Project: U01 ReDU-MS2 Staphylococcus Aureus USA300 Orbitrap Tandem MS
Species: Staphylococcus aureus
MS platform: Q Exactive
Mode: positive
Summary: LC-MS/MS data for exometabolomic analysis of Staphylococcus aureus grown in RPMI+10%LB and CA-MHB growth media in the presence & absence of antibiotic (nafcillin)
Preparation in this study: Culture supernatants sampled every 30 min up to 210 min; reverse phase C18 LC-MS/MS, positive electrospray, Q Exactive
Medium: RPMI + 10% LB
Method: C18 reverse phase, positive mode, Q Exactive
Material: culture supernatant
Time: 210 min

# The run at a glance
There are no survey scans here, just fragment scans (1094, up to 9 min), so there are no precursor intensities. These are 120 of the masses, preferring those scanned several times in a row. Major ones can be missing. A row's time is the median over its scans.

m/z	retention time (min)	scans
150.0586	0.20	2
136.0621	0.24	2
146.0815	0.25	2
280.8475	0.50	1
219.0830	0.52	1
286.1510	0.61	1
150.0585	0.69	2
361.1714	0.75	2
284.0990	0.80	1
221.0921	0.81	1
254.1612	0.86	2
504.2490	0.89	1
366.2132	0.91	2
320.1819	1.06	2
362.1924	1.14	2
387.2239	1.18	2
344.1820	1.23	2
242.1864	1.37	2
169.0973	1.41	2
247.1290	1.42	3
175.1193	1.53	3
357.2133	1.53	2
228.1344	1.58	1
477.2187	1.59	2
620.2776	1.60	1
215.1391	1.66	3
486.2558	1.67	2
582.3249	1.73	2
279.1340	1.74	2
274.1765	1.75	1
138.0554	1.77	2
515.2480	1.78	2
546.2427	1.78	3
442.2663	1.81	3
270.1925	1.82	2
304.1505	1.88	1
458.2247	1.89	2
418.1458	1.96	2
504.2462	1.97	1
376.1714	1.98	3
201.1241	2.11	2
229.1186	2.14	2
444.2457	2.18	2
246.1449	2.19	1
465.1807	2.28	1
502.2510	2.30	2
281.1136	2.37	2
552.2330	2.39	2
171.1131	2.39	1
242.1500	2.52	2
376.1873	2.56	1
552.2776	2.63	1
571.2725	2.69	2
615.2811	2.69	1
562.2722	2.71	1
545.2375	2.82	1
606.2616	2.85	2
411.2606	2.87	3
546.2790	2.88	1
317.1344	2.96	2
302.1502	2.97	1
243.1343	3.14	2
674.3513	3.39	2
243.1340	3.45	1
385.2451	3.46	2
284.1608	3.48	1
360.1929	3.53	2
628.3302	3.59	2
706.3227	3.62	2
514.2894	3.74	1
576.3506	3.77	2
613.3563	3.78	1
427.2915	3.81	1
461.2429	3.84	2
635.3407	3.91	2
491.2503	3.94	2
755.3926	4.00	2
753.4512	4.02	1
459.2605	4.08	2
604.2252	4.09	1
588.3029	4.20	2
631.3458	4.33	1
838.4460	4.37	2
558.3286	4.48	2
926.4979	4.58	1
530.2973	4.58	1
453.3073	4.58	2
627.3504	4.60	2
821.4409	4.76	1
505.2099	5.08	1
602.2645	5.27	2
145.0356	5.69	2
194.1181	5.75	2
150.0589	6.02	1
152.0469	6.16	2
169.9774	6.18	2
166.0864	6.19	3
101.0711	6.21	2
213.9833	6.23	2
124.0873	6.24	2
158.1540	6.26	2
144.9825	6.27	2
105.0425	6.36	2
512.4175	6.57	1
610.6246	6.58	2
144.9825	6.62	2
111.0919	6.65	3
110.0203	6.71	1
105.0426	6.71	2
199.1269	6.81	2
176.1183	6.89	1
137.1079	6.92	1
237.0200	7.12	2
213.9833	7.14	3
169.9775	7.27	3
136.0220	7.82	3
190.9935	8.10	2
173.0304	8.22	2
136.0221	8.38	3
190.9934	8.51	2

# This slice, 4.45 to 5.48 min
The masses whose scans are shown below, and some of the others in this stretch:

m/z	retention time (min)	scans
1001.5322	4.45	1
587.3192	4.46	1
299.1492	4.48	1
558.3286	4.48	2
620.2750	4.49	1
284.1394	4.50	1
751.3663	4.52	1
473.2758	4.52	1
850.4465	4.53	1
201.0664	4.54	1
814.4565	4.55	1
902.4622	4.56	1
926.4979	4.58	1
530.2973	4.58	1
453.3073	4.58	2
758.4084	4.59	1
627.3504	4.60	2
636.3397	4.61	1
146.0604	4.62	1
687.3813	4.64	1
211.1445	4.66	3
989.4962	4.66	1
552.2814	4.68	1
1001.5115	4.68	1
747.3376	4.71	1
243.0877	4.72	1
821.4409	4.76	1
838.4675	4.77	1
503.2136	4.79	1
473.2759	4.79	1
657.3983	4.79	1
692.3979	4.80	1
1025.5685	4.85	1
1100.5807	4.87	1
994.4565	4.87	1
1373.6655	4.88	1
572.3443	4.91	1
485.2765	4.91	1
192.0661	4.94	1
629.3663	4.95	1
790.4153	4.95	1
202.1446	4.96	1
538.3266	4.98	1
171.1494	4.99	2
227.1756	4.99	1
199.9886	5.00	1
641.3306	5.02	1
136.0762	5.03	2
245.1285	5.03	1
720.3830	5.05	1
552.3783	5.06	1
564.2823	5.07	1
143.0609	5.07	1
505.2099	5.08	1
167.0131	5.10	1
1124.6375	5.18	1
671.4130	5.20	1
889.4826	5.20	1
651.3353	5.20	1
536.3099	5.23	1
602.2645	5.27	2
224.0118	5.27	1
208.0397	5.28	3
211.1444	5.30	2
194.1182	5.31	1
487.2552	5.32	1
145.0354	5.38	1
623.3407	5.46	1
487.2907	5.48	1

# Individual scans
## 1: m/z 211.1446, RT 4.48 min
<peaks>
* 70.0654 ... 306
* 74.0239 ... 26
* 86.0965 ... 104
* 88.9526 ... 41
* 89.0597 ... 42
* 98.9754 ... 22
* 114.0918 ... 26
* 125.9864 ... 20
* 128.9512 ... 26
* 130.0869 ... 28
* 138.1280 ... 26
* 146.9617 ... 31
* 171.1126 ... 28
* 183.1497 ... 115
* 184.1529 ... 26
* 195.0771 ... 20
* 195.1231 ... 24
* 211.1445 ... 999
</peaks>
Tentative: Cyclo(proline-leucine) (C11H18N2O2, [M+H]+), CC(C)CC1NC(=O)C2CCCN2C1=O, or a close isomer.
Assigned peaks:
- 211.1445: C11H19N2O2+ precursor
- 183.1497: C10H19N2O+ loss of CO
- 138.1280: C9H16N+ loss of C2H3NO2
- 114.0918: C6H12NO+ loss of C5H7NO
- 86.0965: C5H12N+ loss of C6H7NO2
- 70.0654: C4H8N+ loss of C7H11NO2

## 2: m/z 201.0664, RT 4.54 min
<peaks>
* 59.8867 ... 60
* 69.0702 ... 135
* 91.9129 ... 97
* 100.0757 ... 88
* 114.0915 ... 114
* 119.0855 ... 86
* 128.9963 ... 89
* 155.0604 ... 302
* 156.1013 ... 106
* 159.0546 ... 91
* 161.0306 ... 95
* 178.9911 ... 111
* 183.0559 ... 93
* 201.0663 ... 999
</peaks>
Ion formula probably C11H9N2O2+.

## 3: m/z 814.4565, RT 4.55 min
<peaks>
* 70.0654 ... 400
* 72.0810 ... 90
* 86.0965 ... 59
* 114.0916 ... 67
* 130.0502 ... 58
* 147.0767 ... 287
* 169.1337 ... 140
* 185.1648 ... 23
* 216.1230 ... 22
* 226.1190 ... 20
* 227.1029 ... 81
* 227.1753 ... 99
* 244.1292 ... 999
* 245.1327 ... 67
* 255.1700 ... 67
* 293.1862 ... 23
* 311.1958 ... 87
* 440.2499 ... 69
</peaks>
Ion formula probably C37H64N7O13+.
Assigned peaks:
- 255.1700: C13H23N2O3+
- 244.1292: C10H18N3O4+
- 227.1753: C12H23N2O2+
- 227.1029: C10H15N2O4+
- 169.1337: C9H17N2O+
- 147.0767: C5H11N2O3+
- 130.0502: C5H8NO3+
- 114.0916: C6H12NO+
- 86.0965: C5H12N+
- 72.0810: C4H10N+
- 70.0654: C4H8N+

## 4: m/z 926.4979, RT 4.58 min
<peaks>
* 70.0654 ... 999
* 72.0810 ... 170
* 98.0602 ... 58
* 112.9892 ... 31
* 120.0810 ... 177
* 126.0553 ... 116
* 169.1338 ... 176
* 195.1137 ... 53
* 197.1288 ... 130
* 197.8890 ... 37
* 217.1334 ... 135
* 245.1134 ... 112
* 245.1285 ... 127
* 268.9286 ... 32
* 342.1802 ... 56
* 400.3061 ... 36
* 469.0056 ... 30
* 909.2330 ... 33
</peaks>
[M+H]+ of C45H67N9O12; a weak lead is CCC(C)C(NC(=O)C(Cc1ccccc1)NC(=O)C1CCCN1C(=O)C1CCCN1C(=O)C(N)C(C)C)C(=O)NC(CCC(N)=O)C(=O)N1CCCC1C(=O)NC(CCC(=O)O)C(=O)O or something close to it.
Assigned peaks:
- 342.1802: C15H20N9O+
- 245.1285: C14H17N2O2+
- 245.1134: C10H17N2O5+
- 217.1334: C13H17N2O+
- 197.1288: C10H17N2O2+
- 195.1137: C10H15N2O2+
- 169.1338: C9H17N2O+
- 126.0553: C6H8NO2+
- 120.0810: C8H10N+
- 98.0602: C5H8NO+
- 72.0810: C4H10N+
- 70.0654: C4H8N+
Chance of each structure for C45H67N9O12 [M+H]+:
- CCC(C)C(NC(=O)C(Cc1ccccc1)NC(=O)C1CCCN1C(=O)C1CCCN1C(=O)C(N)C(C)C)C(=O)NC(CCC(N)=O)C(=O)N1CCCC1C(=O)NC(CCC(=O)O)C(=O)O 15%
- CC(C)CC(NC(=O)C(Cc1ccccc1)NC(=O)C1CCCN1C(=O)C1CCCN1C(=O)C(N)C(C)C)C(=O)NC(CCC(N)=O)C(=O)N1CCCC1C(=O)NC(CCC(=O)O)C(=O)O (in silico) 4%
- other 81%

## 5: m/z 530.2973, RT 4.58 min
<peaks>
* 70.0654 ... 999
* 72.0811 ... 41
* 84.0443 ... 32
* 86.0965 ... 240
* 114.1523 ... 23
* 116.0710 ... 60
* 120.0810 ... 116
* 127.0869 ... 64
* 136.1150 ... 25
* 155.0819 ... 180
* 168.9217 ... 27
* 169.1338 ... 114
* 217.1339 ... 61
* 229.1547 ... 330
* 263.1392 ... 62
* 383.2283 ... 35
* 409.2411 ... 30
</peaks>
[M+H]+ of C27H39N5O6; a weak lead is CCC(C)C(NC(=O)C1CCCN1C(=O)CNC(=O)C1CCCN1C(=O)C(N)Cc1ccccc1)C(=O)O or something close to it.
Assigned peaks:
- 263.1392: C14H19N2O3+
- 229.1547: C11H21N2O3+
- 217.1339: C13H17N2O+
- 169.1338: C9H17N2O+
- 155.0819: C7H11N2O2+
- 127.0869: C6H11N2O+
- 120.0810: C8H10N+
- 116.0710: C5H10NO2+
- 86.0965: C5H12N+
- 72.0811: C4H10N+
- 70.0654: C4H8N+
Chance of each structure for C27H39N5O6 [M+H]+:
- CCC(C)C(NC(=O)C1CCCN1C(=O)CNC(=O)C1CCCN1C(=O)C(N)Cc1ccccc1)C(=O)O 40%
- CC(C)CC(NC(=O)C1CCCN1C(=O)CNC(=O)C1CCCN1C(=O)C(N)Cc1ccccc1)C(=O)O (in silico) 4%
- other 56%

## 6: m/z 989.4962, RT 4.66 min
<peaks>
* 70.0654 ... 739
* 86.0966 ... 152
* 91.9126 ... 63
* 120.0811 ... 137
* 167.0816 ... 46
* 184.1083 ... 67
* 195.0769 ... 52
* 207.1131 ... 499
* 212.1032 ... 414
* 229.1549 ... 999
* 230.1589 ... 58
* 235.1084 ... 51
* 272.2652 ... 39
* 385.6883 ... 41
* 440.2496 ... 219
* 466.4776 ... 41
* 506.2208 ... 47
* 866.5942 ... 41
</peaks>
Ion formula probably C45H69N10O15+.
Assigned peaks:
- 235.1084: C12H15N2O3+
- 229.1549: C11H21N2O3+
- 212.1032: C9H14N3O3+
- 207.1131: C11H15N2O2+
- 195.0769: C9H11N2O3+
- 184.1083: C8H14N3O2+
- 167.0816: C8H11N2O2+
- 120.0811: C8H10N+
- 86.0966: C5H12N+
- 70.0654: C4H8N+

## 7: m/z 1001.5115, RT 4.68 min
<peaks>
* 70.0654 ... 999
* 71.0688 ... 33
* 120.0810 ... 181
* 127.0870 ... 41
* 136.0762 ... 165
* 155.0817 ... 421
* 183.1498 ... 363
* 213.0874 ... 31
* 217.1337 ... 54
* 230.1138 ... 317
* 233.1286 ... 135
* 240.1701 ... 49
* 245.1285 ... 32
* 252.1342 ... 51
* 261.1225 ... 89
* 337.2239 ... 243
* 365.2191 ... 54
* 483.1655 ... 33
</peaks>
[M+H]+ of C50H68N10O12; a weak lead is CCC(C)C(NC(=O)C1CCCN1C(=O)CNC(=O)C1CCCN1C(=O)C(Cc1ccccc1)NC(=O)C1CCCN1C(=O)C(N)Cc1ccc(O)cc1)C(=O)N1CCCC1C(=O)NC(CC(N)=O)C(=O)O or something close to it.
Assigned peaks:
- 252.1342: C12H18N3O3+
- 233.1286: C13H17N2O2+
- 230.1138: C9H16N3O4+
- 217.1337: C13H17N2O+
- 183.1498: C10H19N2O+
- 155.0817: C7H11N2O2+
- 136.0762: C8H10NO+
- 127.0870: C6H11N2O+
- 120.0810: C8H10N+
- 70.0654: C4H8N+
Chance of each structure for C50H68N10O12 [M+H]+:
- CCC(C)C(NC(=O)C1CCCN1C(=O)CNC(=O)C1CCCN1C(=O)C(Cc1ccccc1)NC(=O)C1CCCN1C(=O)C(N)Cc1ccc(O)cc1)C(=O)N1CCCC1C(=O)NC(CC(N)=O)C(=O)O 41%
- other 59%

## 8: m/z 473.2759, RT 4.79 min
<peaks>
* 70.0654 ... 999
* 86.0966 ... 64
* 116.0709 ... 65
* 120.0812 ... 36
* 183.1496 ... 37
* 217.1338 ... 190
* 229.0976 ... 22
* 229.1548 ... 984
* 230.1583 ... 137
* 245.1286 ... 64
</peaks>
The ion is C25H37N4O5+.
Assigned peaks:
- 245.1286: C14H17N2O2+
- 229.1548: C11H21N2O3+
- 217.1338: C13H17N2O+
- 116.0709: C5H10NO2+
- 86.0966: C5H12N+
- 70.0654: C4H8N+

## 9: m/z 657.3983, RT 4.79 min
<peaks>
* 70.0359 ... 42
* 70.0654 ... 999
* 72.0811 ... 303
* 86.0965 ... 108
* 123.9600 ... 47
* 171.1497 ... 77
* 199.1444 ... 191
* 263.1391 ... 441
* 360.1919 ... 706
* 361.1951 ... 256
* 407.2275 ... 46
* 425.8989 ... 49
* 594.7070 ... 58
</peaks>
[M+H]+ of C34H52N6O7; a weak lead is CC(C)C(N)C(=O)NC(C(=O)NC(C(=O)N1CCCC1C(=O)N1CCCC1C(=O)NC(Cc1ccccc1)C(=O)O)C(C)C)C(C)C or something close to it.
Assigned peaks:
- 407.2275: C15H31N6O7+
- 360.1919: C19H26N3O4+
- 263.1391: C14H19N2O3+
- 199.1444: C10H19N2O2+
- 171.1497: C9H19N2O+
- 86.0965: C5H12N+
- 72.0811: C4H10N+
- 70.0654: C4H8N+

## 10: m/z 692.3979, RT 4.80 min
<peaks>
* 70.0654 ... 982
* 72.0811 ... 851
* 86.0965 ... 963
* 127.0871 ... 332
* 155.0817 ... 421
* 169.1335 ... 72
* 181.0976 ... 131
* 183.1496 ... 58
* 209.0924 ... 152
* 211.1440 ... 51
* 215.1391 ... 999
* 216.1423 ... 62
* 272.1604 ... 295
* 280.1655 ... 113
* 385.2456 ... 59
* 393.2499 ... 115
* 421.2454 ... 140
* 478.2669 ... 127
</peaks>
Likely formula C33H53N7O9 ([M+H]+, ion C33H54N7O9+).
Assigned peaks:
- 478.2669: C23H36N5O6+
- 280.1655: C14H22N3O3+
- 272.1604: C12H22N3O4+
- 215.1391: C10H19N2O3+
- 211.1440: C11H19N2O2+
- 209.0924: C10H13N2O3+
- 183.1496: C10H19N2O+
- 181.0976: C9H13N2O2+
- 169.1335: C9H17N2O+
- 155.0817: C7H11N2O2+
- 127.0871: C6H11N2O+
- 86.0965: C5H12N+
- 72.0811: C4H10N+
- 70.0654: C4H8N+
Chance of each structure:
- CC(C)CC(NC(=O)C(NC(=O)C1CCCN1C(=O)C1CCC(=O)N1)C(C)C)C(=O)NCC(=O)N1CCCC1C(=O)NC(C(=O)O)C(C)C as [M+H]+ (in silico) 11%
- CC(C)CC(NC(=O)C(NC(=O)C1CCCN1C(=O)C(N)CCC(=O)O)C(C)C)C(=O)NCC(=O)N1CCCC1C(=O)NC(C(=O)O)C(C)C as [M+H-H2O]+ 3%
- CCC(C)C(NC(=O)C(NC(=O)C1CCCN1C(=O)C1CCC(=O)N1)C(C)C)C(=O)NCC(=O)N1CCCC1C(=O)NC(C(=O)O)C(C)C as [M+H]+ (in silico) 3%
- other 83%

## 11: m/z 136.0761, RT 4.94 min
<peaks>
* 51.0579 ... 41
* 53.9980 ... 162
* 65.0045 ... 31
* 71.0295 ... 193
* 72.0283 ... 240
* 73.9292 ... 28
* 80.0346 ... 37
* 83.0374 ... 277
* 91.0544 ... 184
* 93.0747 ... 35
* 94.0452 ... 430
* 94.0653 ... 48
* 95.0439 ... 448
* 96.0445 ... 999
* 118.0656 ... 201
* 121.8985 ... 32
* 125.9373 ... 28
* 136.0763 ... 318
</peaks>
The ion is C8H10NO+.
Assigned peaks:
- 136.0763: C8H10NO+ precursor
- 118.0656: C8H8N+ loss of H2O
- 96.0445: C5H6NO+ loss of C3H4
- 94.0653: C6H8N+ loss of C2H2O
- 91.0544: C7H7+ loss of CH3NO
- 53.9980: C2NO+ loss of C6H10

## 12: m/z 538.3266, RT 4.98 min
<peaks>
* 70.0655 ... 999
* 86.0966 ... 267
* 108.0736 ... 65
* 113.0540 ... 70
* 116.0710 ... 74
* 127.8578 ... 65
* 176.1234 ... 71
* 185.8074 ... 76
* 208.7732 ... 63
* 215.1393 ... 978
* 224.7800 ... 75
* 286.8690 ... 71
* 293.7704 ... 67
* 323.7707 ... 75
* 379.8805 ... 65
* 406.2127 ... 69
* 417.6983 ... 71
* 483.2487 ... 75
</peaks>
Fragments with one fitting formula: 116.0710 C5H10NO2+, 86.0966 C5H12N+, 70.0655 C4H8N+. Commonly read as 86.0966 (leucine or isoleucine immonium), 70.0655 (proline immonium), though other structures fit. No formula scored well. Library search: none.

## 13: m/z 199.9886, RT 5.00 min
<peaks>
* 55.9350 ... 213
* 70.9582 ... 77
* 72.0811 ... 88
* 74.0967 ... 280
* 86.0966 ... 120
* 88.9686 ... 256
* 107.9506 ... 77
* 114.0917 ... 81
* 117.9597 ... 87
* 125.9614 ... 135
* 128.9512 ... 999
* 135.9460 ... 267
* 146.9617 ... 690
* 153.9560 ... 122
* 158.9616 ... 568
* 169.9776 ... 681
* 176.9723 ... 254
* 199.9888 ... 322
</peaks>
Reads as iron adduct ion (FeC5H8N2O3+).

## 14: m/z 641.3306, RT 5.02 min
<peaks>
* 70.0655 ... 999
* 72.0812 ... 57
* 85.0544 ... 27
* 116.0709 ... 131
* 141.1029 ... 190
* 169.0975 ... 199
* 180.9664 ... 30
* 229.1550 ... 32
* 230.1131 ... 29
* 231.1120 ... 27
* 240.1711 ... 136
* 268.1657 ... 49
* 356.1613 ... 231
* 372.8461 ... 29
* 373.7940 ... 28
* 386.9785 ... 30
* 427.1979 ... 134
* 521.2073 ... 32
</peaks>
Ion formula probably C32H45N6O8+.
Assigned peaks:
- 427.1979: C22H27N4O5+
- 356.1613: C19H22N3O4+
- 268.1657: C13H22N3O3+
- 240.1711: C12H22N3O2+
- 169.0975: C8H13N2O2+
- 141.1029: C7H13N2O+
- 116.0709: C5H10NO2+
- 72.0812: C4H10N+
- 70.0655: C4H8N+

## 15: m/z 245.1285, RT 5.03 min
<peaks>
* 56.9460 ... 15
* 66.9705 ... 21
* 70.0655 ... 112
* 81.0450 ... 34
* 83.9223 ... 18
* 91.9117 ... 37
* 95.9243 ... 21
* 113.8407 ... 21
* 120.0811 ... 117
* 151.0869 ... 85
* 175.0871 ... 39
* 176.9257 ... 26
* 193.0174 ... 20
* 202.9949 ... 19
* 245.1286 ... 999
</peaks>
[M+H]+ of C14H16N2O2; a weak lead is cyclo(L-Phe-D-Pro), O=C1NC(Cc2ccccc2)C(=O)N2CCCC12 or something close to it. Likely class: Carboxylic acids and derivatives.
Assigned peaks:
- 245.1286: C14H17N2O2+ precursor
- 175.0871: C10H11N2O+ loss of C4H6O
- 151.0869: C8H11N2O+ loss of C6H6O
- 120.0811: C8H10N+ loss of C6H7NO2
- 81.0450: C4H5N2+ loss of C10H12O2
- 70.0655: C4H8N+ loss of C10H9NO2
Chance of each structure for C14H16N2O2 [M+H]+:
- cyclo(L-Phe-D-Pro), O=C1NC(Cc2ccccc2)C(=O)N2CCCC12 39%
- other 61%

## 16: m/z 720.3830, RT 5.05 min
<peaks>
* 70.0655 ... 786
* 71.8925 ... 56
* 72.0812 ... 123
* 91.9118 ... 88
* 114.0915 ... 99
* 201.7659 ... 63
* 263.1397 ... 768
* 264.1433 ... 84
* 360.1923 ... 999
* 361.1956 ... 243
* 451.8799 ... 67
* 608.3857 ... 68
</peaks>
Likely formula C35H53N5O11 ([M+H]+, ion C35H54N5O11+).
Assigned peaks:
- 360.1923: C19H26N3O4+
- 263.1397: C14H19N2O3+
- 114.0915: C6H12NO+
- 72.0812: C4H10N+
- 70.0655: C4H8N+

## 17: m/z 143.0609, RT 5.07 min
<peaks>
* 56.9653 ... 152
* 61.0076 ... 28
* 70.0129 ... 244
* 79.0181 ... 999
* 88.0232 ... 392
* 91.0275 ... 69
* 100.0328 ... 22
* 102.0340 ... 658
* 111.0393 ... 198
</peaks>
Fragments with one fitting formula: 102.0340 C7H4N+. No formula scored well. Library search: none.

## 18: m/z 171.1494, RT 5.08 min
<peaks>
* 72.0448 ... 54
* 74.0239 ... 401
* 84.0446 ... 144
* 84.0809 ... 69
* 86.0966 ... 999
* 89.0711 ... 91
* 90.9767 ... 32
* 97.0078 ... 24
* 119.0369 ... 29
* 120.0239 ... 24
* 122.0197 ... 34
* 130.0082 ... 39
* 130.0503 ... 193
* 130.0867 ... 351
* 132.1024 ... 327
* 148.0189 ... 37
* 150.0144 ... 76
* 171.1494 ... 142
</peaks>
Ion formula probably C9H19N2O+. Possibly formed in the source.

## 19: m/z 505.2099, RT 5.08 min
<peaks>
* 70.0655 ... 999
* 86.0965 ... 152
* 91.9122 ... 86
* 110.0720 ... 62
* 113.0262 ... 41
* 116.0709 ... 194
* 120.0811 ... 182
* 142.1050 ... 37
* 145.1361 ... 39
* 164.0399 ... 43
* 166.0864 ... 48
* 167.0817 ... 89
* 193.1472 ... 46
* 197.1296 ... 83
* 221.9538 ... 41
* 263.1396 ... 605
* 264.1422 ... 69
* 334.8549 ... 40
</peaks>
Likely formula C24H32N4O6S ([M+H]+, ion C24H33N4O6S+).
Assigned peaks:
- 263.1396: C14H19N2O3+
- 197.1296: C10H17N2O2+
- 167.0817: C8H11N2O2+
- 166.0864: C9H12NO2+
- 120.0811: C8H10N+
- 116.0709: C5H10NO2+
- 110.0720: C5H8N3+
- 86.0965: C5H12N+
- 70.0655: C4H8N+

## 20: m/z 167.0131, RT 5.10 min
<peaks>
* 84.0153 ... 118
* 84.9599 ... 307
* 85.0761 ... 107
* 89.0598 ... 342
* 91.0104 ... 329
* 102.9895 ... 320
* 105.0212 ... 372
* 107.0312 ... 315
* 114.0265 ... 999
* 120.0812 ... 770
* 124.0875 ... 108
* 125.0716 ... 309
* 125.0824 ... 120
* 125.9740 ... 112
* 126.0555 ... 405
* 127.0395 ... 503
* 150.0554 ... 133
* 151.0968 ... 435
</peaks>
No formula scored well. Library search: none.

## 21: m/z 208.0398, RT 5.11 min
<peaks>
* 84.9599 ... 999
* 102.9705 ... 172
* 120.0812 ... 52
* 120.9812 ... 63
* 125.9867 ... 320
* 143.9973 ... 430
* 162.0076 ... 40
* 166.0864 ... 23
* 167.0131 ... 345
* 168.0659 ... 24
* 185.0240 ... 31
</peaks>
Reads as calcium adduct ion (CaC7H10N3O2+).

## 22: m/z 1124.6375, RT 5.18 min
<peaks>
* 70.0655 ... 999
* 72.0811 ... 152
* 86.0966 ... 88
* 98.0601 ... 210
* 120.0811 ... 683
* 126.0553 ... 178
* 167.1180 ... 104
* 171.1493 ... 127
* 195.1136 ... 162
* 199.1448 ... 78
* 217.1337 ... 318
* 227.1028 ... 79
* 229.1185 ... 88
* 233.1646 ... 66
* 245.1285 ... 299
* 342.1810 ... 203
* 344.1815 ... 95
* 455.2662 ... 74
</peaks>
Fragments with one fitting formula: 126.0553 C6H8NO2+, 120.0811 C8H10N+, 98.0601 C5H8NO+, 86.0966 C5H12N+, 72.0811 C4H10N+, 70.0655 C4H8N+. Commonly read as 120.0811 (phenylalanine immonium), 70.0655 (proline immonium), though other structures fit. No formula scored well. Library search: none.

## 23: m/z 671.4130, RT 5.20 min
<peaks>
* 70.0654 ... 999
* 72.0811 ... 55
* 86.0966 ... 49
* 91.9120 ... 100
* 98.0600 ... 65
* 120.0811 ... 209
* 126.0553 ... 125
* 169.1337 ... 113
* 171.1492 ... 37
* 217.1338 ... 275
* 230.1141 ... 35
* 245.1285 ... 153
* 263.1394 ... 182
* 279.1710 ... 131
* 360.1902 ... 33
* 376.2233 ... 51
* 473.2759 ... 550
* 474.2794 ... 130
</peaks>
[M+H]+ of C35H54N6O7; a weak lead is CC(C)CC(NC(=O)C(Cc1ccccc1)NC(=O)C1CCCN1C(=O)C1CCCN1C(=O)C(NC(=O)C(N)C(C)C)C(C)C)C(=O)O or something close to it.
Assigned peaks:
- 473.2759: C25H37N4O5+ loss of C10H18N2O2
- 376.2233: C20H30N3O4+
- 279.1710: C15H23N2O3+
- 263.1394: C14H19N2O3+
- 245.1285: C14H17N2O2+
- 217.1338: C13H17N2O+
- 169.1337: C9H17N2O+
- 126.0553: C6H8NO2+
- 120.0811: C8H10N+
- 98.0600: C5H8NO+
- 86.0966: C5H12N+
- 72.0811: C4H10N+
- 70.0654: C4H8N+

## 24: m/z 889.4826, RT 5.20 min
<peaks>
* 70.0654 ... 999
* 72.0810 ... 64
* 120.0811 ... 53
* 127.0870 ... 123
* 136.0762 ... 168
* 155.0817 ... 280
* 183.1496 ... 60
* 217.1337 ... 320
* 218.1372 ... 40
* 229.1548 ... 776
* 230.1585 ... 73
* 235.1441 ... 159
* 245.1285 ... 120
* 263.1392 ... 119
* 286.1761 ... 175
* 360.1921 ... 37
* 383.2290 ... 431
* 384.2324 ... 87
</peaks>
[M+H]+ of C46H64N8O10; a weak lead is CCC(C)C(NC(=O)C1CCCN1C(=O)CNC(=O)C1CCCN1C(=O)C(Cc1ccccc1)NC(=O)C1CCCN1C(=O)C(Cc1ccc(O)cc1)NC(=O)C(N)C(C)C)C(=O)O or something close to it. Likely class: Carboxylic acids and derivatives.
Assigned peaks:
- 286.1761: C13H24N3O4+
- 263.1392: C14H19N2O3+
- 245.1285: C14H17N2O2+
- 235.1441: C13H19N2O2+
- 229.1548: C11H21N2O3+
- 217.1337: C13H17N2O+
- 183.1496: C10H19N2O+
- 155.0817: C7H11N2O2+
- 136.0762: C8H10NO+
- 127.0870: C6H11N2O+
- 120.0811: C8H10N+
- 72.0810: C4H10N+
- 70.0654: C4H8N+
Chance of each structure for C46H64N8O10 [M+H]+:
- CCC(C)C(NC(=O)C1CCCN1C(=O)CNC(=O)C1CCCN1C(=O)C(Cc1ccccc1)NC(=O)C1CCCN1C(=O)C(Cc1ccc(O)cc1)NC(=O)C(N)C(C)C)C(=O)O 23%
- CCC(C)C(NC(=O)C1CCCN1C(=O)CNC(=O)C1CCCN1C(=O)C(Cc1ccccc1)NC(=O)C1CCCN1C(=O)C(NC(=O)C(N)Cc1ccc(O)cc1)C(C)C)C(=O)O (in silico) 3%
- other 74%

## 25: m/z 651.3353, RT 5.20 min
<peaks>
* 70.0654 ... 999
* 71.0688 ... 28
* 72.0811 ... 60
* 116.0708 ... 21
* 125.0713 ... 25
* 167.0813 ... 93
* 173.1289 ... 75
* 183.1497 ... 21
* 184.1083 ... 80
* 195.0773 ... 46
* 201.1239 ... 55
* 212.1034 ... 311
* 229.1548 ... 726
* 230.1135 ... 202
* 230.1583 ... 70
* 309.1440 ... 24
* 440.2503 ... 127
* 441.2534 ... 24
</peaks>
Fragments with one fitting formula: 173.1289 C8H17N2O2+, 72.0811 C4H10N+, 70.0654 C4H8N+. Commonly read as 70.0654 (proline immonium), though other structures fit. No formula scored well. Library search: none.

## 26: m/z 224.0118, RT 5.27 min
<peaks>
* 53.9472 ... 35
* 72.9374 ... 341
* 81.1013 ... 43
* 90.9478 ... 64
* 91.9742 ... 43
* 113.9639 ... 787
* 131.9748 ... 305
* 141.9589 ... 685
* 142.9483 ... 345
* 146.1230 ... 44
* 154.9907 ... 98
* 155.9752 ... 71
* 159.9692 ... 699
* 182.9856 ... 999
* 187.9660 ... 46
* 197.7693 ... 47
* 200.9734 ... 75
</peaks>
Reads as inorganic or metal-containing ion.

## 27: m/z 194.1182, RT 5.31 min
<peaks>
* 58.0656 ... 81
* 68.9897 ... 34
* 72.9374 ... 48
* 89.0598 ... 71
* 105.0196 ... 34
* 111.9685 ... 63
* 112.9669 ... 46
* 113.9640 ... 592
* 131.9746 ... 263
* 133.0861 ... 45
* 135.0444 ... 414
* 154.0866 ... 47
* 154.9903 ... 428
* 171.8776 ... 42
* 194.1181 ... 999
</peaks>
Likely formula C11H15NO2 ([M+H]+, ion C11H16NO2+).

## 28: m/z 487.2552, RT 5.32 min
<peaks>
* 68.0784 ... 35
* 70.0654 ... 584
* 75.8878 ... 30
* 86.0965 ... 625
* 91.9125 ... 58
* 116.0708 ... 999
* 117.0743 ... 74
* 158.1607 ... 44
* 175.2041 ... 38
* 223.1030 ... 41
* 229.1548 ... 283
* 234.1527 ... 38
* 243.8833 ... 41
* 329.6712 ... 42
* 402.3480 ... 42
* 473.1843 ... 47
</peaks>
Ion formula probably C25H35N4O6+.
Assigned peaks:
- 229.1548: C11H21N2O3+
- 116.0708: C5H10NO2+
- 86.0965: C5H12N+
- 70.0654: C4H8N+
Chance of each structure for C25H34N4O6 [M+H]+:
- CC(C)CC(NC(=O)C(Cc1ccccc1)NC(=O)C1CCC(=O)N1)C(=O)N1CCCC1C(=O)O (in silico) 14%
- other 86%

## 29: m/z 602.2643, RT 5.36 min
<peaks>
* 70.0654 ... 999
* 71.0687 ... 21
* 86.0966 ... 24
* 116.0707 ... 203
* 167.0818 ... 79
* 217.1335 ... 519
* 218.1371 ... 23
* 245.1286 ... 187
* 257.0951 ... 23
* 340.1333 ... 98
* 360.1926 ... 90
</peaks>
Likely formula C29H39N5O7S ([M+H]+, ion C29H40N5O7S+).
Assigned peaks:
- 340.1333: C15H22N3O4S+
- 245.1286: C14H17N2O2+
- 217.1335: C13H17N2O+
- 167.0818: C8H11N2O2+
- 116.0707: C5H10NO2+
- 70.0654: C4H8N+
Chance of each structure for C29H39N5O7S [M+H]+:
- CSCCC(NC(=O)C1CCC(=O)N1)C(=O)N1CCCC1C(=O)NC(Cc1ccccc1)C(=O)N1CCCC1C(=O)O (in silico) 21%
- other 79%

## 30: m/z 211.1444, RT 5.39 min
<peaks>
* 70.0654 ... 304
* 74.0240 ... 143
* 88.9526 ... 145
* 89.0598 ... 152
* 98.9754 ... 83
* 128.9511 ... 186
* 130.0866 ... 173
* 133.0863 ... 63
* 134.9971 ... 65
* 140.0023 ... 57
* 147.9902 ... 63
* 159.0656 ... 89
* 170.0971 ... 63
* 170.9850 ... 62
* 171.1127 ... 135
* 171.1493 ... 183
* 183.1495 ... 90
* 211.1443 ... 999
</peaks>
The ion is C11H19N2O2+.

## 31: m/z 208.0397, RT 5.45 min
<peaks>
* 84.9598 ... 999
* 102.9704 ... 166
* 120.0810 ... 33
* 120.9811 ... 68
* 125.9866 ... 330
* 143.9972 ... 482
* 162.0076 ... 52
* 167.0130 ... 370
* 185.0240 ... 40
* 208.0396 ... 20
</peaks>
Reads as calcium adduct ion (CaC7H10N3O2+).

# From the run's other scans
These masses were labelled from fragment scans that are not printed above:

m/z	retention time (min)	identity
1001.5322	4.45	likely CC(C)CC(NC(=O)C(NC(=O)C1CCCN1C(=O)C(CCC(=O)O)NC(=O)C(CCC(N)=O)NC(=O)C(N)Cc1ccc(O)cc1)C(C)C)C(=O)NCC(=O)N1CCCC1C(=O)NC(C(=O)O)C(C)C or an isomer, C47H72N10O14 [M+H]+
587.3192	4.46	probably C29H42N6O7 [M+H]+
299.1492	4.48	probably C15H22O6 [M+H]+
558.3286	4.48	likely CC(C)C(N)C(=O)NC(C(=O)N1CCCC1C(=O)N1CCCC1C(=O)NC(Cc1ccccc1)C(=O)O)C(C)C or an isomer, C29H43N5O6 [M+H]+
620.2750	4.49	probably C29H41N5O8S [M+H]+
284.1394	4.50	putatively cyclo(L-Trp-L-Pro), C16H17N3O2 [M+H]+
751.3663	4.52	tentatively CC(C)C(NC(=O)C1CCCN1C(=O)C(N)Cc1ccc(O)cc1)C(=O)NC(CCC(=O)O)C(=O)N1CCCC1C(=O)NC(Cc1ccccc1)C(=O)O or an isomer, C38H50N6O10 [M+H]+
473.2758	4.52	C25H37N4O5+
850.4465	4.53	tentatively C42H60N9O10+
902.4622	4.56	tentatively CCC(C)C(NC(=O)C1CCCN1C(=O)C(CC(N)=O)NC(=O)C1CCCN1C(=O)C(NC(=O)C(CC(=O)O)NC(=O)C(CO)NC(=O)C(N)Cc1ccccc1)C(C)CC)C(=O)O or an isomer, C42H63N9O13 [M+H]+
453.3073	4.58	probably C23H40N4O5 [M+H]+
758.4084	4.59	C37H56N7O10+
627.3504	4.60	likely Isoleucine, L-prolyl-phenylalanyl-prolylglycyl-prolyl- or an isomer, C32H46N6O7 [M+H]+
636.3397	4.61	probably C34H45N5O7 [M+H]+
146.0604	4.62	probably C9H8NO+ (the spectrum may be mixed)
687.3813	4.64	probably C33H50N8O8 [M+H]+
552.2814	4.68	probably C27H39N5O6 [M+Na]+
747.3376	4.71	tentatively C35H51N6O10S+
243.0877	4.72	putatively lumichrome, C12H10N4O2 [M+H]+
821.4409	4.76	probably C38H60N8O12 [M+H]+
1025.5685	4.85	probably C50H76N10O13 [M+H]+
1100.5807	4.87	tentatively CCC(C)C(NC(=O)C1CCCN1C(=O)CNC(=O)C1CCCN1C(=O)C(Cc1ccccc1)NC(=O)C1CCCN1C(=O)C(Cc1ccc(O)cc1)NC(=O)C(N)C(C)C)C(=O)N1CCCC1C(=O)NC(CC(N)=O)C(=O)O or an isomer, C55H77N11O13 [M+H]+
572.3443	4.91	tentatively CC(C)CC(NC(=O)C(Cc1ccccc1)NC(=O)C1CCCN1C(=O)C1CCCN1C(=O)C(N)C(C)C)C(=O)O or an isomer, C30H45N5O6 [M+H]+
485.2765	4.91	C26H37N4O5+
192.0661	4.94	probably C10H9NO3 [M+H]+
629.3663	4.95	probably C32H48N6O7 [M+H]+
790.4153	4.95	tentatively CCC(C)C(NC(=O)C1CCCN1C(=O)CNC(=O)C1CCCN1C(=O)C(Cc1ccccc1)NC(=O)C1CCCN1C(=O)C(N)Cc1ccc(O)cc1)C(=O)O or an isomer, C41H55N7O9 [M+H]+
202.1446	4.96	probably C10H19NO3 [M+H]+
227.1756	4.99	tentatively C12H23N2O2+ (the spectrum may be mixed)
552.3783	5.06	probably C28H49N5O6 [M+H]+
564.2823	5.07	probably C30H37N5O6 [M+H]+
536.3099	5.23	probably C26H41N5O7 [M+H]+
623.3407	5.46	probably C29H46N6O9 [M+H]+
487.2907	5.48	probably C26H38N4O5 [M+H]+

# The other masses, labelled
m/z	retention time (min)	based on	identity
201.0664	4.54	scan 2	tentatively C11H9N2O2+
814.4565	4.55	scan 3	tentatively C37H64N7O13+
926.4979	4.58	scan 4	tentatively CCC(C)C(NC(=O)C(Cc1ccccc1)NC(=O)C1CCCN1C(=O)C1CCCN1C(=O)C(N)C(C)C)C(=O)NC(CCC(N)=O)C(=O)N1CCCC1C(=O)NC(CCC(=O)O)C(=O)O or an isomer, C45H67N9O12 [M+H]+
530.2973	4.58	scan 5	tentatively CCC(C)C(NC(=O)C1CCCN1C(=O)CNC(=O)C1CCCN1C(=O)C(N)Cc1ccccc1)C(=O)O or an isomer, C27H39N5O6 [M+H]+
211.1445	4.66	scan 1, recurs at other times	tentatively Cyclo(proline-leucine) or an isomer, C11H18N2O2 [M+H]+ (perhaps background, or a peak's tail)
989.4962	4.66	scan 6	tentatively C45H69N10O15+
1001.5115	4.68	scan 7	tentatively CCC(C)C(NC(=O)C1CCCN1C(=O)CNC(=O)C1CCCN1C(=O)C(Cc1ccccc1)NC(=O)C1CCCN1C(=O)C(N)Cc1ccc(O)cc1)C(=O)N1CCCC1C(=O)NC(CC(N)=O)C(=O)O or an isomer, C50H68N10O12 [M+H]+
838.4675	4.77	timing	probably [M+NH4]+ of the molecule that gives 821.4409 (C38H60N8O12)
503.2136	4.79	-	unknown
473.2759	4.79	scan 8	C25H37N4O5+
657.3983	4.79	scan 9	tentatively CC(C)C(N)C(=O)NC(C(=O)NC(C(=O)N1CCCC1C(=O)N1CCCC1C(=O)NC(Cc1ccccc1)C(=O)O)C(C)C)C(C)C or an isomer, C34H52N6O7 [M+H]+
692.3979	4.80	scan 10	probably C33H53N7O9 [M+H]+
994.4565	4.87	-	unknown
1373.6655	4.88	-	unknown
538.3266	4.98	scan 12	unknown
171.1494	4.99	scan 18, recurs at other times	tentatively C9H19N2O+ (perhaps background, or a peak's tail)
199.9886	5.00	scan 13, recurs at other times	probably an iron adduct ion (perhaps background, or a peak's tail)
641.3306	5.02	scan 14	tentatively C32H45N6O8+
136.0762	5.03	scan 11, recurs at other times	C8H10NO+ (perhaps background, or a peak's tail)
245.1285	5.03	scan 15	tentatively cyclo(L-Phe-D-Pro) or an isomer, C14H16N2O2 [M+H]+
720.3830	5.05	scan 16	probably C35H53N5O11 [M+H]+
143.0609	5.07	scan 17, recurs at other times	unknown (perhaps background, or a peak's tail)
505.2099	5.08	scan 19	probably C24H32N4O6S [M+H]+
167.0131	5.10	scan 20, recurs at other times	unknown (perhaps background, or a peak's tail)
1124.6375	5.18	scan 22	unknown
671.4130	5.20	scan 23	tentatively CC(C)CC(NC(=O)C(Cc1ccccc1)NC(=O)C1CCCN1C(=O)C1CCCN1C(=O)C(NC(=O)C(N)C(C)C)C(C)C)C(=O)O or an isomer, C35H54N6O7 [M+H]+
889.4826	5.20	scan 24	tentatively CCC(C)C(NC(=O)C1CCCN1C(=O)CNC(=O)C1CCCN1C(=O)C(Cc1ccccc1)NC(=O)C1CCCN1C(=O)C(Cc1ccc(O)cc1)NC(=O)C(N)C(C)C)C(=O)O or an isomer, C46H64N8O10 [M+H]+
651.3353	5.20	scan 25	unknown
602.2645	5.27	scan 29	probably C29H39N5O7S [M+H]+
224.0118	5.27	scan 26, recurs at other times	probably an inorganic or metal-containing ion (perhaps background, or a peak's tail)
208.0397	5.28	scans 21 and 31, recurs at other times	probably a calcium adduct ion (perhaps background, or a peak's tail)
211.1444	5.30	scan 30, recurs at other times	probably C11H19N2O2+ (perhaps background, or a peak's tail)
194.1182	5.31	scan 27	probably C11H15NO2 [M+H]+
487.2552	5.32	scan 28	tentatively C25H35N4O6+
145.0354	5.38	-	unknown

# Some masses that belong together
- At 4.76 min, 2 masses probably come from one molecule, C38H60N8O12: 821.4409 [M+H]+ and 838.4675 [M+NH4]+.